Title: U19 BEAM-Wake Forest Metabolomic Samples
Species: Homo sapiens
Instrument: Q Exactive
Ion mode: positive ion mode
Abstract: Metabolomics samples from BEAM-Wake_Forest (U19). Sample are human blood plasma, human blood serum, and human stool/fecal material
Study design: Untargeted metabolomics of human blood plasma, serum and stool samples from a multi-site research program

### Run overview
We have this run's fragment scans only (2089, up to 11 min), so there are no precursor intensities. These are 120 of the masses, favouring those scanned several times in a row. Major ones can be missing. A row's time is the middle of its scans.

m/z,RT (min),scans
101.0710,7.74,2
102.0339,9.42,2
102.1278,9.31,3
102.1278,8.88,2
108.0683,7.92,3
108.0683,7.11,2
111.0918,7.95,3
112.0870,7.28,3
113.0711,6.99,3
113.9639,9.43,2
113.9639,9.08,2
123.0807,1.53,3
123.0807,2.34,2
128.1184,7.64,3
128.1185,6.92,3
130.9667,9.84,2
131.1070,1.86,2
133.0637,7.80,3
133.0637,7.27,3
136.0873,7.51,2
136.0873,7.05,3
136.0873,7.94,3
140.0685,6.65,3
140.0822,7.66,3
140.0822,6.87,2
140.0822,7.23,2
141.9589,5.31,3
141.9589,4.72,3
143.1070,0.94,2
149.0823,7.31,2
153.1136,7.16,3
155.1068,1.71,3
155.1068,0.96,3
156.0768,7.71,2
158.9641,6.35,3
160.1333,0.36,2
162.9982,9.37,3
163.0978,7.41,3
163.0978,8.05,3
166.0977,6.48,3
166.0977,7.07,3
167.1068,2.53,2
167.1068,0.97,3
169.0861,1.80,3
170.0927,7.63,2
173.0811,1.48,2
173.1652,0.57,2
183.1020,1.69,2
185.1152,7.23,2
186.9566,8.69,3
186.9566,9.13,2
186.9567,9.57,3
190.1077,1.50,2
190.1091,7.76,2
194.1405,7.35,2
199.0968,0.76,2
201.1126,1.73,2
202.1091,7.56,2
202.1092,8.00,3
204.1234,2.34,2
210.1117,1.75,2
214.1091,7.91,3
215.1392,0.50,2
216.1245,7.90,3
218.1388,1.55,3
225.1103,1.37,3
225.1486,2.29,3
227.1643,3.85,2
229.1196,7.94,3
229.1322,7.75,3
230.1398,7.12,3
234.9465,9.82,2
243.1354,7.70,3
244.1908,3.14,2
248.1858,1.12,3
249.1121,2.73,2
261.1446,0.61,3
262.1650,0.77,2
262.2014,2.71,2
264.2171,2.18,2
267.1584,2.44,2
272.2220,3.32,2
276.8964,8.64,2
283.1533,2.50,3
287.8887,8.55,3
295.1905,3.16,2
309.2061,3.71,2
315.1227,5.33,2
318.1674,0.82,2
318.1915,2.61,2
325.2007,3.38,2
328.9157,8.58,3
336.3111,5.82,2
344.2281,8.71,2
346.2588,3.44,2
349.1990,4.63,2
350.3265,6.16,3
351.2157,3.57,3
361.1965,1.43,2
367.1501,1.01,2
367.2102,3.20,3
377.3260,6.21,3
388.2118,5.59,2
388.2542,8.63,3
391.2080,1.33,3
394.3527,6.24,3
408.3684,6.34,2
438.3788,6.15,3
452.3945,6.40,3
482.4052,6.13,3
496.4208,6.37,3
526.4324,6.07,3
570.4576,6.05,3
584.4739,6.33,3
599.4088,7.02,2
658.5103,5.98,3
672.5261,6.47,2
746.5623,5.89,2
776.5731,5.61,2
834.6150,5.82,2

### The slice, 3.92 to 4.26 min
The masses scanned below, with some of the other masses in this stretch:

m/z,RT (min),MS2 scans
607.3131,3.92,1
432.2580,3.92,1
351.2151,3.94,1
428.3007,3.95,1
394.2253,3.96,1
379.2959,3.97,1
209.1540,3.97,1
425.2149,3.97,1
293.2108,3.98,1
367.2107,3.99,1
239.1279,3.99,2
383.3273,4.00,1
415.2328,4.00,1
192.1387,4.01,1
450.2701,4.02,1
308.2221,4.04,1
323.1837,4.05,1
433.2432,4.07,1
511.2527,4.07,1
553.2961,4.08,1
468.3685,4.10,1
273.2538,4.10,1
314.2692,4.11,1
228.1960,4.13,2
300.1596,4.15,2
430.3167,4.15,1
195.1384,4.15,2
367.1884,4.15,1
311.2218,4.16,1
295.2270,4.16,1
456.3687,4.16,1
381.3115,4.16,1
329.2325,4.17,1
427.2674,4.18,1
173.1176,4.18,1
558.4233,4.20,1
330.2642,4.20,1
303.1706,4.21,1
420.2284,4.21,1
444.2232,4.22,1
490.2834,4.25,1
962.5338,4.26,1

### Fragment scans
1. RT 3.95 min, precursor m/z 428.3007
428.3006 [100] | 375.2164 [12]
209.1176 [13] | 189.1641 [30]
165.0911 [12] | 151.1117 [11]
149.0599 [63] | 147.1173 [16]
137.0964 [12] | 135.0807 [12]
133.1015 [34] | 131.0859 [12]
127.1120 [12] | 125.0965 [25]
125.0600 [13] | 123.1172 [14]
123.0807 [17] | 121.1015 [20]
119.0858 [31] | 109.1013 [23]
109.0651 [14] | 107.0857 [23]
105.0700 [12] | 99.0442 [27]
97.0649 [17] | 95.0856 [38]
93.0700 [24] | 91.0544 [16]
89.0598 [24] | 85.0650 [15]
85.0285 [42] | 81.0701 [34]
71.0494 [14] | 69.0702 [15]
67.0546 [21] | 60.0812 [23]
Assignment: Fragments are those of a acylcarnitine. Mass fits CAR 16:2;O2, C23H41NO6, as [M+H]+. Only the carbons, unsaturation and extra oxygens of the chain are known.
Peak formulas, by exact mass:
m/z 428.3006 precursor
m/z 209.1176 C12H17O3+
m/z 189.1641 C14H21+
m/z 165.0911 C10H13O2+
m/z 151.1117 C10H15O+
m/z 149.0599 C9H9O2+
m/z 147.1173 C11H15+
m/z 137.0964 C9H13O+
m/z 135.0807 C9H11O+
m/z 133.1015 C10H13+
m/z 131.0859 C10H11+
m/z 127.1120 C8H15O+
m/z 125.0965 C8H13O+
m/z 125.0600 C7H9O2+
m/z 123.1172 C9H15+
m/z 123.0807 C8H11O+
m/z 121.1015 C9H13+
m/z 119.0858 C9H11+
m/z 109.1013 C8H13+
m/z 109.0651 C7H9O+
m/z 107.0857 C8H11+
m/z 105.0700 C8H9+
m/z 99.0442 C5H7O2+
m/z 97.0649 C6H9O+
m/z 95.0856 C7H11+
m/z 93.0700 C7H9+
m/z 91.0544 C7H7+
m/z 85.0650 C5H9O+
m/z 85.0285 C4H5O2+
m/z 81.0701 C6H9+
m/z 71.0494 C4H7O+
m/z 69.0702 C5H9+
m/z 67.0546 C5H7+
m/z 60.0812 C3H10N+

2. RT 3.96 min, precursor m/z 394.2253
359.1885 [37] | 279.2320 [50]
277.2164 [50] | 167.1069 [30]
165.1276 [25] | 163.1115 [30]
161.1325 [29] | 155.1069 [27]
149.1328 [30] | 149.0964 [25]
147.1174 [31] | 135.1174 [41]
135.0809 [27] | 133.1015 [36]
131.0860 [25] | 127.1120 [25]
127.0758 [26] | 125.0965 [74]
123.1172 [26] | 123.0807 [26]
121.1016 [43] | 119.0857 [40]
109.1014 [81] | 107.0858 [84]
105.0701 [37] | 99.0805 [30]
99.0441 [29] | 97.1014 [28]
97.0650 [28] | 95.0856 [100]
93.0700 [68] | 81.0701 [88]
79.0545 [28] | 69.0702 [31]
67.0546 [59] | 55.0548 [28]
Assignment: C18H36NO6S+; most likely C18H32O6S as [M+NH4]+. No structure assigned. Estimated probability 0.87.
Peak formulas, by exact mass:
m/z 359.1885 C18H31O5S+
m/z 167.1069 C10H15O2+
m/z 165.1276 C11H17O+
m/z 163.1115 C11H15O+
m/z 161.1325 C12H17+
m/z 155.1069 C9H15O2+
m/z 149.1328 C11H17+
m/z 149.0964 C10H13O+
m/z 147.1174 C11H15+
m/z 135.1174 C10H15+
m/z 135.0809 C9H11O+
m/z 133.1015 C10H13+
m/z 131.0860 C10H11+
m/z 127.1120 C8H15O+
m/z 127.0758 C7H11O2+
m/z 125.0965 C8H13O+
m/z 123.1172 C9H15+
m/z 123.0807 C8H11O+
m/z 121.1016 C9H13+
m/z 119.0857 C9H11+
m/z 109.1014 C8H13+
m/z 107.0858 C8H11+
m/z 105.0701 C8H9+
m/z 99.0805 C6H11O+
m/z 99.0441 C5H7O2+
m/z 97.1014 C7H13+
m/z 97.0650 C6H9O+
m/z 95.0856 C7H11+
m/z 93.0700 C7H9+
m/z 81.0701 C6H9+
m/z 79.0545 C6H7+
m/z 69.0702 C5H9+
m/z 67.0546 C5H7+
m/z 55.0548 C4H7+

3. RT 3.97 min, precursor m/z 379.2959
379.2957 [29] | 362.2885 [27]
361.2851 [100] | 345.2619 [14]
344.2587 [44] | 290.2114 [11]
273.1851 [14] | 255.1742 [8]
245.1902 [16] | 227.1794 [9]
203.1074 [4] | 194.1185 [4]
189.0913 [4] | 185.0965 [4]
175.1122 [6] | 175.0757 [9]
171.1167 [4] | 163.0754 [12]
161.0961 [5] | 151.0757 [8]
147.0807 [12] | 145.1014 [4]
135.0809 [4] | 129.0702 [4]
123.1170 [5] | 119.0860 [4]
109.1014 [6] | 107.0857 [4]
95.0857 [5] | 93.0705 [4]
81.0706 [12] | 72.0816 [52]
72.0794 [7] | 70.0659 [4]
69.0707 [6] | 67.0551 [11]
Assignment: C22H39N2O3+; most likely C22H38N2O3 as [M+H]+. No structure assigned. Estimated probability 0.77.
Peak formulas, by exact mass:
m/z 379.2957 precursor
m/z 361.2851 C22H37N2O2+
m/z 344.2587 C22H34NO2+
m/z 290.2114 C18H28NO2+
m/z 245.1902 C17H25O+
m/z 203.1074 C13H15O2+
m/z 194.1185 C11H16NO2+
m/z 175.1122 C12H15O+
m/z 175.0757 C11H11O2+
m/z 163.0754 C10H11O2+
m/z 161.0961 C11H13O+
m/z 151.0757 C9H11O2+
m/z 147.0807 C10H11O+
m/z 123.1170 C9H15+
m/z 119.0860 C9H11+
m/z 109.1014 C8H13+
m/z 95.0857 C7H11+
m/z 93.0705 C7H9+
m/z 81.0706 C6H9+
m/z 72.0816 C4H10N+
m/z 69.0707 C5H9+
m/z 67.0551 C5H7+

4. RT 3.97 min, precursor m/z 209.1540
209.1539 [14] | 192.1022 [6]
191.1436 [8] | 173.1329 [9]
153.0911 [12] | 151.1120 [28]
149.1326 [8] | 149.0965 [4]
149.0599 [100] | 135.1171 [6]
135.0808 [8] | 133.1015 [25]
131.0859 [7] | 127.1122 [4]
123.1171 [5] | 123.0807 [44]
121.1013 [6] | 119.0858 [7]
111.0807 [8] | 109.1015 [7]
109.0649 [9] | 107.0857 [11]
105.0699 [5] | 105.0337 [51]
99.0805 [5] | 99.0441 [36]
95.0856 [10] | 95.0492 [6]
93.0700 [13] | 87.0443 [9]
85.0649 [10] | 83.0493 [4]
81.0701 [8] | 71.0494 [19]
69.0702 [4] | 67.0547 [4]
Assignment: C13H21O2+; most likely C13H20O2 as [M+H]+. No structure assigned. Estimated probability 0.86.
Peak formulas, by exact mass:
m/z 209.1539 precursor
m/z 191.1436 C13H19O+
m/z 173.1329 C13H17+
m/z 153.0911 C9H13O2+
m/z 151.1120 C10H15O+
m/z 149.1326 C11H17+
m/z 149.0965 C10H13O+
m/z 135.1171 C10H15+
m/z 135.0808 C9H11O+
m/z 133.1015 C10H13+
m/z 131.0859 C10H11+
m/z 123.1171 C9H15+
m/z 123.0807 C8H11O+
m/z 121.1013 C9H13+
m/z 119.0858 C9H11+
m/z 111.0807 C7H11O+
m/z 109.1015 C8H13+
m/z 109.0649 C7H9O+
m/z 107.0857 C8H11+
m/z 105.0699 C8H9+
m/z 105.0337 C7H5O+
m/z 99.0805 C6H11O+
m/z 99.0441 C5H7O2+
m/z 95.0856 C7H11+
m/z 95.0492 C6H7O+
m/z 93.0700 C7H9+
m/z 87.0443 C4H7O2+
m/z 85.0649 C5H9O+
m/z 81.0701 C6H9+
m/z 71.0494 C4H7O+
m/z 67.0547 C5H7+

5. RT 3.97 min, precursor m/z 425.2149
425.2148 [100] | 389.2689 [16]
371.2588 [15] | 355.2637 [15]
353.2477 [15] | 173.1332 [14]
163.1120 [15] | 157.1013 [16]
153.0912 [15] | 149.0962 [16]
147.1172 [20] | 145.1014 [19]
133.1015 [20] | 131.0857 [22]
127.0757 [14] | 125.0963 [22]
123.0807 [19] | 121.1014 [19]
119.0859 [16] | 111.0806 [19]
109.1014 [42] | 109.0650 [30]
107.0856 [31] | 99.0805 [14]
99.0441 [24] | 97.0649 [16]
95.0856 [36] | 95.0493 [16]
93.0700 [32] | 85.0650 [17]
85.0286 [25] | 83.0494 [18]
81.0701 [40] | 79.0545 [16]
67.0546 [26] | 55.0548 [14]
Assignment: Tentative composition C20H34NaO8+. This ion alone may not settle the call. Estimated probability 0.63.
Peak formulas, by exact mass:
m/z 425.2148 precursor
m/z 173.1332 C13H17+
m/z 163.1120 C11H15O+
m/z 157.1013 C12H13+
m/z 153.0912 C9H13O2+
m/z 149.0962 C10H13O+
m/z 147.1172 C11H15+
m/z 145.1014 C11H13+
m/z 133.1015 C10H13+
m/z 131.0857 C10H11+
m/z 127.0757 C7H11O2+
m/z 125.0963 C8H13O+
m/z 123.0807 C8H11O+
m/z 121.1014 C9H13+
m/z 119.0859 C9H11+
m/z 111.0806 C7H11O+
m/z 109.1014 C8H13+
m/z 109.0650 C7H9O+
m/z 107.0856 C8H11+
m/z 99.0805 C6H11O+
m/z 99.0441 C5H7O2+
m/z 97.0649 C6H9O+
m/z 95.0856 C7H11+
m/z 95.0493 C6H7O+
m/z 93.0700 C7H9+
m/z 85.0650 C5H9O+
m/z 85.0286 C4H5O2+
m/z 83.0494 C5H7O+
m/z 81.0701 C6H9+
m/z 79.0545 C6H7+
m/z 67.0546 C5H7+
m/z 55.0548 C4H7+

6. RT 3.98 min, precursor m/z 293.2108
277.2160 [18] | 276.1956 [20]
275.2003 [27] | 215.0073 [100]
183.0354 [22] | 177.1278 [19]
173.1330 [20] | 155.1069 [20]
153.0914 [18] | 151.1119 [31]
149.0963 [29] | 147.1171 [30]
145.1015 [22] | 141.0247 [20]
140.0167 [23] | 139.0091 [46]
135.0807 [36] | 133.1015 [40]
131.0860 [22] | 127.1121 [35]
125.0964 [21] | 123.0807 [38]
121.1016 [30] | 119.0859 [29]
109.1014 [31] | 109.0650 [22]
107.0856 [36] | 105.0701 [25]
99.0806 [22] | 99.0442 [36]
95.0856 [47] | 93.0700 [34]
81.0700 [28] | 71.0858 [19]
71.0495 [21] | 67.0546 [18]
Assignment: C18H29O3+; most likely C18H28O3 as [M+H]+. No structure assigned. Estimated probability 0.91.
Peak formulas, by exact mass:
m/z 275.2003 C18H27O2+
m/z 177.1278 C12H17O+
m/z 173.1330 C13H17+
m/z 155.1069 C9H15O2+
m/z 153.0914 C9H13O2+
m/z 151.1119 C10H15O+
m/z 149.0963 C10H13O+
m/z 147.1171 C11H15+
m/z 145.1015 C11H13+
m/z 135.0807 C9H11O+
m/z 133.1015 C10H13+
m/z 131.0860 C10H11+
m/z 127.1121 C8H15O+
m/z 125.0964 C8H13O+
m/z 123.0807 C8H11O+
m/z 121.1016 C9H13+
m/z 119.0859 C9H11+
m/z 109.1014 C8H13+
m/z 109.0650 C7H9O+
m/z 107.0856 C8H11+
m/z 105.0701 C8H9+
m/z 99.0806 C6H11O+
m/z 99.0442 C5H7O2+
m/z 95.0856 C7H11+
m/z 93.0700 C7H9+
m/z 81.0700 C6H9+
m/z 71.0858 C5H11+
m/z 71.0495 C4H7O+
m/z 67.0546 C5H7+

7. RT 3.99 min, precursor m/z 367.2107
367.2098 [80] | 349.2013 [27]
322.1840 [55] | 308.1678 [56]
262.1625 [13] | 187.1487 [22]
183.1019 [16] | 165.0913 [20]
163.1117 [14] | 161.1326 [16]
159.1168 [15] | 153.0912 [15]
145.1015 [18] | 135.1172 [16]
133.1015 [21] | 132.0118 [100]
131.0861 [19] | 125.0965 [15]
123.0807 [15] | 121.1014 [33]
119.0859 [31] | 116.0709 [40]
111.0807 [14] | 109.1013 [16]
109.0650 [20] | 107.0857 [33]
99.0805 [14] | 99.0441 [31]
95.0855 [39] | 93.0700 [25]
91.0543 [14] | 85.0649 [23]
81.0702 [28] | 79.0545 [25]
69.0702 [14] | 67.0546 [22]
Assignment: Tentative composition C20H31O6+. A better scan would help confirm this. Estimated probability 0.72.
Peak formulas, by exact mass:
m/z 367.2098 precursor
m/z 349.2013 C20H29O5+
m/z 187.1487 C14H19+
m/z 183.1019 C10H15O3+
m/z 165.0913 C10H13O2+
m/z 163.1117 C11H15O+
m/z 161.1326 C12H17+
m/z 159.1168 C12H15+
m/z 153.0912 C9H13O2+
m/z 145.1015 C11H13+
m/z 135.1172 C10H15+
m/z 133.1015 C10H13+
m/z 131.0861 C10H11+
m/z 125.0965 C8H13O+
m/z 123.0807 C8H11O+
m/z 121.1014 C9H13+
m/z 119.0859 C9H11+
m/z 111.0807 C7H11O+
m/z 109.1013 C8H13+
m/z 109.0650 C7H9O+
m/z 107.0857 C8H11+
m/z 99.0805 C6H11O+
m/z 99.0441 C5H7O2+
m/z 95.0855 C7H11+
m/z 93.0700 C7H9+
m/z 91.0543 C7H7+
m/z 85.0649 C5H9O+
m/z 81.0702 C6H9+
m/z 79.0545 C6H7+
m/z 69.0702 C5H9+
m/z 67.0546 C5H7+

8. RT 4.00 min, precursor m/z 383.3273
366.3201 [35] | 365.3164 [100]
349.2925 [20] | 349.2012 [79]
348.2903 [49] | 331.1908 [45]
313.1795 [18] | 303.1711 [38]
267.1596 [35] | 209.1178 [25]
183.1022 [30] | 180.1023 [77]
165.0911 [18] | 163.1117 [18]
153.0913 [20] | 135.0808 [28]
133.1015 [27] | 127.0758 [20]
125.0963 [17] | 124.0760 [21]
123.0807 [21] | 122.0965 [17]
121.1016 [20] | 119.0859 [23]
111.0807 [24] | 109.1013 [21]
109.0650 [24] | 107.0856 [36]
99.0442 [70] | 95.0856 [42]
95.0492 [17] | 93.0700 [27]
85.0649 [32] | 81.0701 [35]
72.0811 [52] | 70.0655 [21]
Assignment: C22H43N2O3+; most likely C22H42N2O3 as [M+H]+. No structure assigned. A better scan would help confirm this. Estimated probability 0.91.
Peak formulas, by exact mass:
m/z 365.3164 C22H41N2O2+
m/z 348.2903 C22H38NO2+
m/z 209.1178 C12H17O3+
m/z 183.1022 C10H15O3+
m/z 180.1023 C10H14NO2+
m/z 165.0911 C10H13O2+
m/z 163.1117 C11H15O+
m/z 153.0913 C9H13O2+
m/z 135.0808 C9H11O+
m/z 133.1015 C10H13+
m/z 127.0758 C7H11O2+
m/z 125.0963 C8H13O+
m/z 124.0760 C7H10NO+
m/z 123.0807 C8H11O+
m/z 122.0965 C8H12N+
m/z 121.1016 C9H13+
m/z 119.0859 C9H11+
m/z 111.0807 C7H11O+
m/z 109.1013 C8H13+
m/z 109.0650 C7H9O+
m/z 107.0856 C8H11+
m/z 99.0442 C5H7O2+
m/z 95.0856 C7H11+
m/z 95.0492 C6H7O+
m/z 93.0700 C7H9+
m/z 85.0649 C5H9O+
m/z 81.0701 C6H9+
m/z 72.0811 C4H10N+
m/z 70.0655 C4H8N+

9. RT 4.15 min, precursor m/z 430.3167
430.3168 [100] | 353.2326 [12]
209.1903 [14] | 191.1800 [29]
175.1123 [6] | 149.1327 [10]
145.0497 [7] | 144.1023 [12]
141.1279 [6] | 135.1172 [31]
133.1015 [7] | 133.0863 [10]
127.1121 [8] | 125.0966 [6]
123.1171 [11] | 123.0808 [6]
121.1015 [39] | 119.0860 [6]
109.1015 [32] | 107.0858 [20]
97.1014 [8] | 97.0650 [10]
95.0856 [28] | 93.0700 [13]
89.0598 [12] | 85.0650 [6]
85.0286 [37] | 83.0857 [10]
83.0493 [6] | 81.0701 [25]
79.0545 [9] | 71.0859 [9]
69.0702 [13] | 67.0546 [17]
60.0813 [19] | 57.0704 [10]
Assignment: Lipid: CAR 16:1;O2 (C23H43NO6, [M+H]+). The places of the oxygens and of any double bond are not determined.
Peak formulas, by exact mass:
m/z 430.3168 precursor
m/z 353.2326 C20H33O5+
m/z 209.1903 C14H25O+
m/z 191.1800 C14H23+
m/z 175.1123 C12H15O+
m/z 149.1327 C11H17+
m/z 145.0497 C6H9O4+
m/z 144.1023 C7H14NO2+
m/z 141.1279 C9H17O+
m/z 135.1172 C10H15+
m/z 133.1015 C10H13+
m/z 127.1121 C8H15O+
m/z 125.0966 C8H13O+
m/z 123.1171 C9H15+
m/z 123.0808 C8H11O+
m/z 121.1015 C9H13+
m/z 119.0860 C9H11+
m/z 109.1015 C8H13+
m/z 107.0858 C8H11+
m/z 97.1014 C7H13+
m/z 97.0650 C6H9O+
m/z 95.0856 C7H11+
m/z 93.0700 C7H9+
m/z 85.0650 C5H9O+
m/z 85.0286 C4H5O2+
m/z 83.0857 C6H11+
m/z 83.0493 C5H7O+
m/z 81.0701 C6H9+
m/z 79.0545 C6H7+
m/z 71.0859 C5H11+
m/z 69.0702 C5H9+
m/z 67.0546 C5H7+
m/z 60.0813 C3H10N+
m/z 57.0704 C4H9+

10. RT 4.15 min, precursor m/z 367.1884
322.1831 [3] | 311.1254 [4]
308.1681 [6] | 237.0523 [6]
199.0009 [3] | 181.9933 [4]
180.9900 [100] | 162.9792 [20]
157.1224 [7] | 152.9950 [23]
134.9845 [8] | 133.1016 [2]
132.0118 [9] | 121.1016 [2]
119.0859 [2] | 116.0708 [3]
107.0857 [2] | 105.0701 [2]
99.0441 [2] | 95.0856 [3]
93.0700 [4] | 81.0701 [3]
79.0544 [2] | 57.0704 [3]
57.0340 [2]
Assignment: Tentative composition C18H32KO5+. This ion alone may not settle the call. Estimated probability 0.87.
Peak formulas, by exact mass:
m/z 237.0523 C10H14KO4+
m/z 180.9900 C6H6KO4+
m/z 162.9792 C6H4KO3+
m/z 157.1224 C9H17O2+
m/z 152.9950 C5H6KO3+
m/z 134.9845 C5H4KO2+

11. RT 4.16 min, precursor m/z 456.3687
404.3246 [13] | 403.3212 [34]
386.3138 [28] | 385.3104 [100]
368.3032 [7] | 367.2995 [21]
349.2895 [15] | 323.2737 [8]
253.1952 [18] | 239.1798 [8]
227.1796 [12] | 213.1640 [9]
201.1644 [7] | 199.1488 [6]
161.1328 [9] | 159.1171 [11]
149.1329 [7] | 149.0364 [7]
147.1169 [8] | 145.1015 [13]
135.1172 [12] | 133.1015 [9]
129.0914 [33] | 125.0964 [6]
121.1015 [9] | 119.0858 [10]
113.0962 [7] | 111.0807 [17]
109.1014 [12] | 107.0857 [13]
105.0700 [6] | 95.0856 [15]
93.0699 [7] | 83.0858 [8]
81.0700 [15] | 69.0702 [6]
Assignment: [M+NH4]+ of C26H46O5; a weak lead is CC(O)C(O)CCC(C)C1CCC2C3C(O)CC4CC(O)CCC4(C)C3CC(O)C12C or something close to it. Estimated probability 0.52. Class: Steroids and steroid derivatives.
Peak formulas, by exact mass:
m/z 403.3212 C26H43O3+
m/z 385.3104 C26H41O2+
m/z 367.2995 C26H39O+
m/z 323.2737 C24H35+
m/z 239.1798 C18H23+
m/z 227.1796 C17H23+
m/z 213.1640 C16H21+
m/z 201.1644 C15H21+
m/z 199.1488 C15H19+
m/z 161.1328 C12H17+
m/z 159.1171 C12H15+
m/z 149.1329 C11H17+
m/z 147.1169 C11H15+
m/z 145.1015 C11H13+
m/z 135.1172 C10H15+
m/z 133.1015 C10H13+
m/z 129.0914 C7H13O2+
m/z 125.0964 C8H13O+
m/z 121.1015 C9H13+
m/z 119.0858 C9H11+
m/z 113.0962 C7H13O+
m/z 111.0807 C7H11O+
m/z 109.1014 C8H13+
m/z 107.0857 C8H11+
m/z 105.0700 C8H9+
m/z 95.0856 C7H11+
m/z 93.0699 C7H9+
m/z 83.0858 C6H11+
m/z 81.0700 C6H9+
m/z 69.0702 C5H9+
Possible structures for C26H46O5 [M+NH4]+ (probability):
CC(O)C(O)CCC(C)C1CCC2C3C(O)CC4CC(O)CCC4(C)C3CC(O)C12C 0.22
CC(CCC(O)CCO)C1CCC2C3C(O)CC4CC(O)CCC4(C)C3CC(O)C12C 0.13
something else 0.65

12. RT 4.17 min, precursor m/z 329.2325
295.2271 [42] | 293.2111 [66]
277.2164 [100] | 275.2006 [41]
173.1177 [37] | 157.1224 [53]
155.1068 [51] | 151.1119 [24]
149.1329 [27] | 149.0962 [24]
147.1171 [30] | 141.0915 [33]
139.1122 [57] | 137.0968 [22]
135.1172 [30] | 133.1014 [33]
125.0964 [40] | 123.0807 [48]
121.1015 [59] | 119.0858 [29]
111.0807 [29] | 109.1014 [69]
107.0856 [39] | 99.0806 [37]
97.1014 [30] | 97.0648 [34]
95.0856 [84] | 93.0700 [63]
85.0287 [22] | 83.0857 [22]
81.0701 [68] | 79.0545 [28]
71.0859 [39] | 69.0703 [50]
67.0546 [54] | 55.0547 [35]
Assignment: Composition C18H33O5+; not identified further. Estimated probability 1.00.
Peak formulas, by exact mass:
m/z 293.2111 C18H29O3+
m/z 275.2006 C18H27O2+
m/z 173.1177 C9H17O3+
m/z 157.1224 C9H17O2+
m/z 155.1068 C9H15O2+
m/z 151.1119 C10H15O+
m/z 149.1329 C11H17+
m/z 149.0962 C10H13O+
m/z 147.1171 C11H15+
m/z 141.0915 C8H13O2+
m/z 139.1122 C9H15O+
m/z 137.0968 C9H13O+
m/z 135.1172 C10H15+
m/z 133.1014 C10H13+
m/z 125.0964 C8H13O+
m/z 123.0807 C8H11O+
m/z 121.1015 C9H13+
m/z 119.0858 C9H11+
m/z 111.0807 C7H11O+
m/z 109.1014 C8H13+
m/z 107.0856 C8H11+
m/z 99.0806 C6H11O+
m/z 97.1014 C7H13+
m/z 97.0648 C6H9O+
m/z 95.0856 C7H11+
m/z 93.0700 C7H9+
m/z 85.0287 C4H5O2+
m/z 83.0857 C6H11+
m/z 81.0701 C6H9+
m/z 79.0545 C6H7+
m/z 71.0859 C5H11+
m/z 69.0703 C5H9+
m/z 67.0546 C5H7+
m/z 55.0547 C4H7+

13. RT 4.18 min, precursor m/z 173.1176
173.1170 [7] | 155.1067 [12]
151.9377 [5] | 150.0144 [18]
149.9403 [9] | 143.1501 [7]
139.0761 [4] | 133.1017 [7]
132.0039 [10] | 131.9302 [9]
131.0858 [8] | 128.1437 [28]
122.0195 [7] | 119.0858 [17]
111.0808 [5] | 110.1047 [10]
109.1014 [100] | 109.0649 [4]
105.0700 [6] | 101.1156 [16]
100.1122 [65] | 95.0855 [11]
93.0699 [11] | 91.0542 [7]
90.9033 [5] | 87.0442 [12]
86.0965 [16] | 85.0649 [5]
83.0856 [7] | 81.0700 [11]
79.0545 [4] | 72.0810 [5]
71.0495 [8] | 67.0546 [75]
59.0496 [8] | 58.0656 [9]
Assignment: Precursor loses H2O to 155.1067, 3 H2O to 119.0858, CH2O2 + H2O to 109.1014. Fragments with one fitting formula: 155.1067 C9H15O2+, 111.0808 C7H11O+, 109.1014 C8H13+, 100.1122 C6H14N+, 95.0855 C7H11+, 87.0442 C4H7O2+, 83.0856 C6H11+, 81.0700 C6H9+, 71.0495 C4H7O+, 67.0546 C5H7+, 59.0496 C3H7O+. Formula: undetermined. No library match.

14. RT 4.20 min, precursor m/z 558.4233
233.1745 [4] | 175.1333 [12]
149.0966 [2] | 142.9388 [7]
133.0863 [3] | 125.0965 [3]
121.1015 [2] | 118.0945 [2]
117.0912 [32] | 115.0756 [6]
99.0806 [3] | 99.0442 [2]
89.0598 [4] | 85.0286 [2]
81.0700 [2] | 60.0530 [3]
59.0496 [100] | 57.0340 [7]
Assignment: Likely PPG (9), CC(O)COC(C)COC(C)COC(C)COC(C)COC(C)COC(C)COC(C)COC(C)CO (C27H56O10, [M+NH4]+). Estimated probability 0.89. Class: Organooxygen compounds.
Peak formulas, by exact mass:
m/z 233.1745 C12H25O4+
m/z 175.1333 C9H19O3+
m/z 117.0912 C6H13O2+
m/z 115.0756 C6H11O2+
m/z 59.0496 C3H7O+
m/z 57.0340 C3H5O+
Possible structures for C27H56O10 [M+NH4]+ (probability):
PPG (9), CC(O)COC(C)COC(C)COC(C)COC(C)COC(C)COC(C)COC(C)COC(C)CO 0.89
something else 0.11

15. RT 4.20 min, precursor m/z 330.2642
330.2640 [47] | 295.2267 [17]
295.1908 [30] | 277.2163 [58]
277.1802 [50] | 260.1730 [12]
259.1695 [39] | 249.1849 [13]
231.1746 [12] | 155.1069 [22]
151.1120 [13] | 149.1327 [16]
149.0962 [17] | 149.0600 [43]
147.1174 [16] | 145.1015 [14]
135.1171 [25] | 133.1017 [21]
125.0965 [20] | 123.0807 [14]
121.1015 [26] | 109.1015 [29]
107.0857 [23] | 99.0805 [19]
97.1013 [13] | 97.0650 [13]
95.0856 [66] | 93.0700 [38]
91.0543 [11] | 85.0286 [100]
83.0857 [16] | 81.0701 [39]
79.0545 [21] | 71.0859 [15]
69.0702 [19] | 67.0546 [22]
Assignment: C18H36NO4+; most likely C18H32O4 as [M+NH4]+. No structure assigned. Estimated probability 0.78.
Peak formulas, by exact mass:
m/z 330.2640 precursor
m/z 295.2267 C18H31O3+
m/z 277.2163 C18H29O2+
m/z 249.1849 C16H25O2+
m/z 231.1746 C16H23O+
m/z 155.1069 C9H15O2+
m/z 151.1120 C10H15O+
m/z 149.1327 C11H17+
m/z 149.0962 C10H13O+
m/z 149.0600 C9H9O2+
m/z 147.1174 C11H15+
m/z 145.1015 C11H13+
m/z 135.1171 C10H15+
m/z 133.1017 C10H13+
m/z 125.0965 C8H13O+
m/z 123.0807 C8H11O+
m/z 121.1015 C9H13+
m/z 109.1015 C8H13+
m/z 107.0857 C8H11+
m/z 99.0805 C6H11O+
m/z 97.1013 C7H13+
m/z 97.0650 C6H9O+
m/z 95.0856 C7H11+
m/z 93.0700 C7H9+
m/z 91.0543 C7H7+
m/z 85.0286 C4H5O2+
m/z 83.0857 C6H11+
m/z 81.0701 C6H9+
m/z 79.0545 C6H7+
m/z 71.0859 C5H11+
m/z 69.0702 C5H9+
m/z 67.0546 C5H7+

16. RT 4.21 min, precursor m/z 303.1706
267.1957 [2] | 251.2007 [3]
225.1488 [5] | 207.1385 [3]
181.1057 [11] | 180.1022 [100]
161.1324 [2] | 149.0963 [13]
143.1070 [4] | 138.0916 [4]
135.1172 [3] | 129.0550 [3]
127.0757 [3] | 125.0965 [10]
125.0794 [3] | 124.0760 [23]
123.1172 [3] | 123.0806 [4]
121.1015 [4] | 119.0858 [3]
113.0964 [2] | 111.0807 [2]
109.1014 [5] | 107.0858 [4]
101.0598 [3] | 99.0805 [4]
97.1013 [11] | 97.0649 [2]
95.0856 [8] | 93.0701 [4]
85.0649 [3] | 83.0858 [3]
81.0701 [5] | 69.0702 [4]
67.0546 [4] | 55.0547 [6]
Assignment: Tentative composition C17H23N2O3+. Estimated probability 0.78.
Peak formulas, by exact mass:
m/z 225.1488 C13H21O3+
m/z 180.1022 C10H14NO2+
m/z 149.0963 C10H13O+
m/z 125.0965 C8H13O+
m/z 124.0760 C7H10NO+
m/z 121.1015 C9H13+
m/z 109.1014 C8H13+
m/z 107.0858 C8H11+
m/z 99.0805 C6H11O+
m/z 97.1013 C7H13+
m/z 95.0856 C7H11+
m/z 93.0701 C7H9+
m/z 81.0701 C6H9+
m/z 69.0702 C5H9+
m/z 55.0547 C4H7+

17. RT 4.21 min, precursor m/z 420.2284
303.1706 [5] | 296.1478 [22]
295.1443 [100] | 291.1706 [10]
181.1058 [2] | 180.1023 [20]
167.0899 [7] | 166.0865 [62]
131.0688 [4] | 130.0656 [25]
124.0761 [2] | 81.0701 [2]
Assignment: Tentative composition C25H30N3O3+. Estimated probability 0.61.
Peak formulas, by exact mass:
m/z 303.1706 C17H23N2O3+
m/z 295.1443 C18H19N2O2+
m/z 291.1706 C16H23N2O3+
m/z 180.1023 C10H14NO2+
m/z 166.0865 C9H12NO2+
m/z 130.0656 C9H8N+

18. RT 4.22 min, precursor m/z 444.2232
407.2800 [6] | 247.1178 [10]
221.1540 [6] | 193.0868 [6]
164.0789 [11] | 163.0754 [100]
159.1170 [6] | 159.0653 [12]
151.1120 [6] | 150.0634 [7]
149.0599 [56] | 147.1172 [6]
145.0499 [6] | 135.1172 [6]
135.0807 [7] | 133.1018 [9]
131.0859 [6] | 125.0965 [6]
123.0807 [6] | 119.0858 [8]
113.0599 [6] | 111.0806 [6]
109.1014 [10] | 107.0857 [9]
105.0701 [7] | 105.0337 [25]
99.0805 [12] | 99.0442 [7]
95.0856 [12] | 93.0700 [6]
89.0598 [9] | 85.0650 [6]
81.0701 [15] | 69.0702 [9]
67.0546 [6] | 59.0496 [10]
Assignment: C21H34NO9+; most likely C21H30O9 as [M+NH4]+. No structure assigned. Estimated probability 0.82.
Peak formulas, by exact mass:
m/z 247.1178 C11H19O6+
m/z 221.1540 C14H21O2+
m/z 193.0868 C11H13O3+
m/z 163.0754 C10H11O2+
m/z 159.1170 C12H15+
m/z 159.0653 C7H11O4+
m/z 151.1120 C10H15O+
m/z 149.0599 C9H9O2+
m/z 147.1172 C11H15+
m/z 145.0499 C6H9O4+
m/z 135.1172 C10H15+
m/z 135.0807 C9H11O+
m/z 133.1018 C10H13+
m/z 131.0859 C10H11+
m/z 125.0965 C8H13O+
m/z 123.0807 C8H11O+
m/z 119.0858 C9H11+
m/z 113.0599 C6H9O2+
m/z 111.0806 C7H11O+
m/z 109.1014 C8H13+
m/z 107.0857 C8H11+
m/z 105.0701 C8H9+
m/z 105.0337 C7H5O+
m/z 99.0805 C6H11O+
m/z 99.0442 C5H7O2+
m/z 95.0856 C7H11+
m/z 93.0700 C7H9+
m/z 89.0598 C4H9O2+
m/z 85.0650 C5H9O+
m/z 81.0701 C6H9+
m/z 69.0702 C5H9+
m/z 67.0546 C5H7+
m/z 59.0496 C3H7O+

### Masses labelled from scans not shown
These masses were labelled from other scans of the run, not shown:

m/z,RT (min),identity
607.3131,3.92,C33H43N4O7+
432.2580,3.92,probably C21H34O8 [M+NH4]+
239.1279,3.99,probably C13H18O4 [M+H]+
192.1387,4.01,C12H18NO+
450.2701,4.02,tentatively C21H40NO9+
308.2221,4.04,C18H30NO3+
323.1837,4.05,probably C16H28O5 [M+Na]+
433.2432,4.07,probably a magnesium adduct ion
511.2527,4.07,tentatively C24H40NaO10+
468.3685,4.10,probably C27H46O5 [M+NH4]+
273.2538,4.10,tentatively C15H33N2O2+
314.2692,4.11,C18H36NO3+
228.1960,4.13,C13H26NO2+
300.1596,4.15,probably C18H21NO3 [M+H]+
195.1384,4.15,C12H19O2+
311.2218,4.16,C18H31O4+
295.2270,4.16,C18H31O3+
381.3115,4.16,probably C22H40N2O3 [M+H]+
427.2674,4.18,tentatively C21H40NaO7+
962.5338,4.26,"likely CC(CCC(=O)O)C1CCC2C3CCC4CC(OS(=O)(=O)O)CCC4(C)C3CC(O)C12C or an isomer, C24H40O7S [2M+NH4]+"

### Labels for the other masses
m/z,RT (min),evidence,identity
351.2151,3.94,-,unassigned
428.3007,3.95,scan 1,"CAR 16:2;O2, C23H41NO6 [M+H]+"
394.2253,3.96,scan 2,probably C18H32O6S [M+NH4]+
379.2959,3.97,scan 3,probably C22H38N2O3 [M+H]+
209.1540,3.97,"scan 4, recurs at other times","probably C13H20O2 [M+H]+ (perhaps background, or a peak's tail)"
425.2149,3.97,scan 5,tentatively C20H34NaO8+
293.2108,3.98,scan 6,probably C18H28O3 [M+H]+
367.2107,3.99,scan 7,tentatively C20H31O6+
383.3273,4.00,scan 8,probably C22H42N2O3 [M+H]+
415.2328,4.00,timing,probably [M+H]+ of the molecule that gives 432.2580 (C21H34O8)
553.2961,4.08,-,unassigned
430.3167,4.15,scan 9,"CAR 16:1;O2, C23H43NO6 [M+H]+"
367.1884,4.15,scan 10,tentatively C18H32KO5+
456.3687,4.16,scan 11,"tentatively CC(O)C(O)CCC(C)C1CCC2C3C(O)CC4CC(O)CCC4(C)C3CC(O)C12C or an isomer, C26H46O5 [M+NH4]+"
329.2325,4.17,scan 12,C18H33O5+
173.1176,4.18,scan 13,unassigned
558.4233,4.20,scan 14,"likely PPG (9), C27H56O10 [M+NH4]+, usually a lab contaminant"
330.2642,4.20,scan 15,probably C18H32O4 [M+NH4]+
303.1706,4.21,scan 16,tentatively C17H23N2O3+
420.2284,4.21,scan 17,tentatively C25H30N3O3+
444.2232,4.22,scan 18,probably C21H30O9 [M+NH4]+
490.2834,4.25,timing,probably [M+NH4]+ of the molecule that gives 962.5338 (C24H40O7S)

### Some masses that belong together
- At 3.92 min, 2 masses probably come from one molecule, C21H34O8: 432.2580 [M+NH4]+ and 415.2328 [M+H]+.
- At 4.26 min, 2 masses probably come from one molecule, likely CC(CCC(=O)O)C1CCC2C3CCC4CC(OS(=O)(=O)O)CCC4(C)C3CC(O)C12C or an isomer (C24H40O7S): 962.5338 [2M+NH4]+ and 490.2834 [M+NH4]+.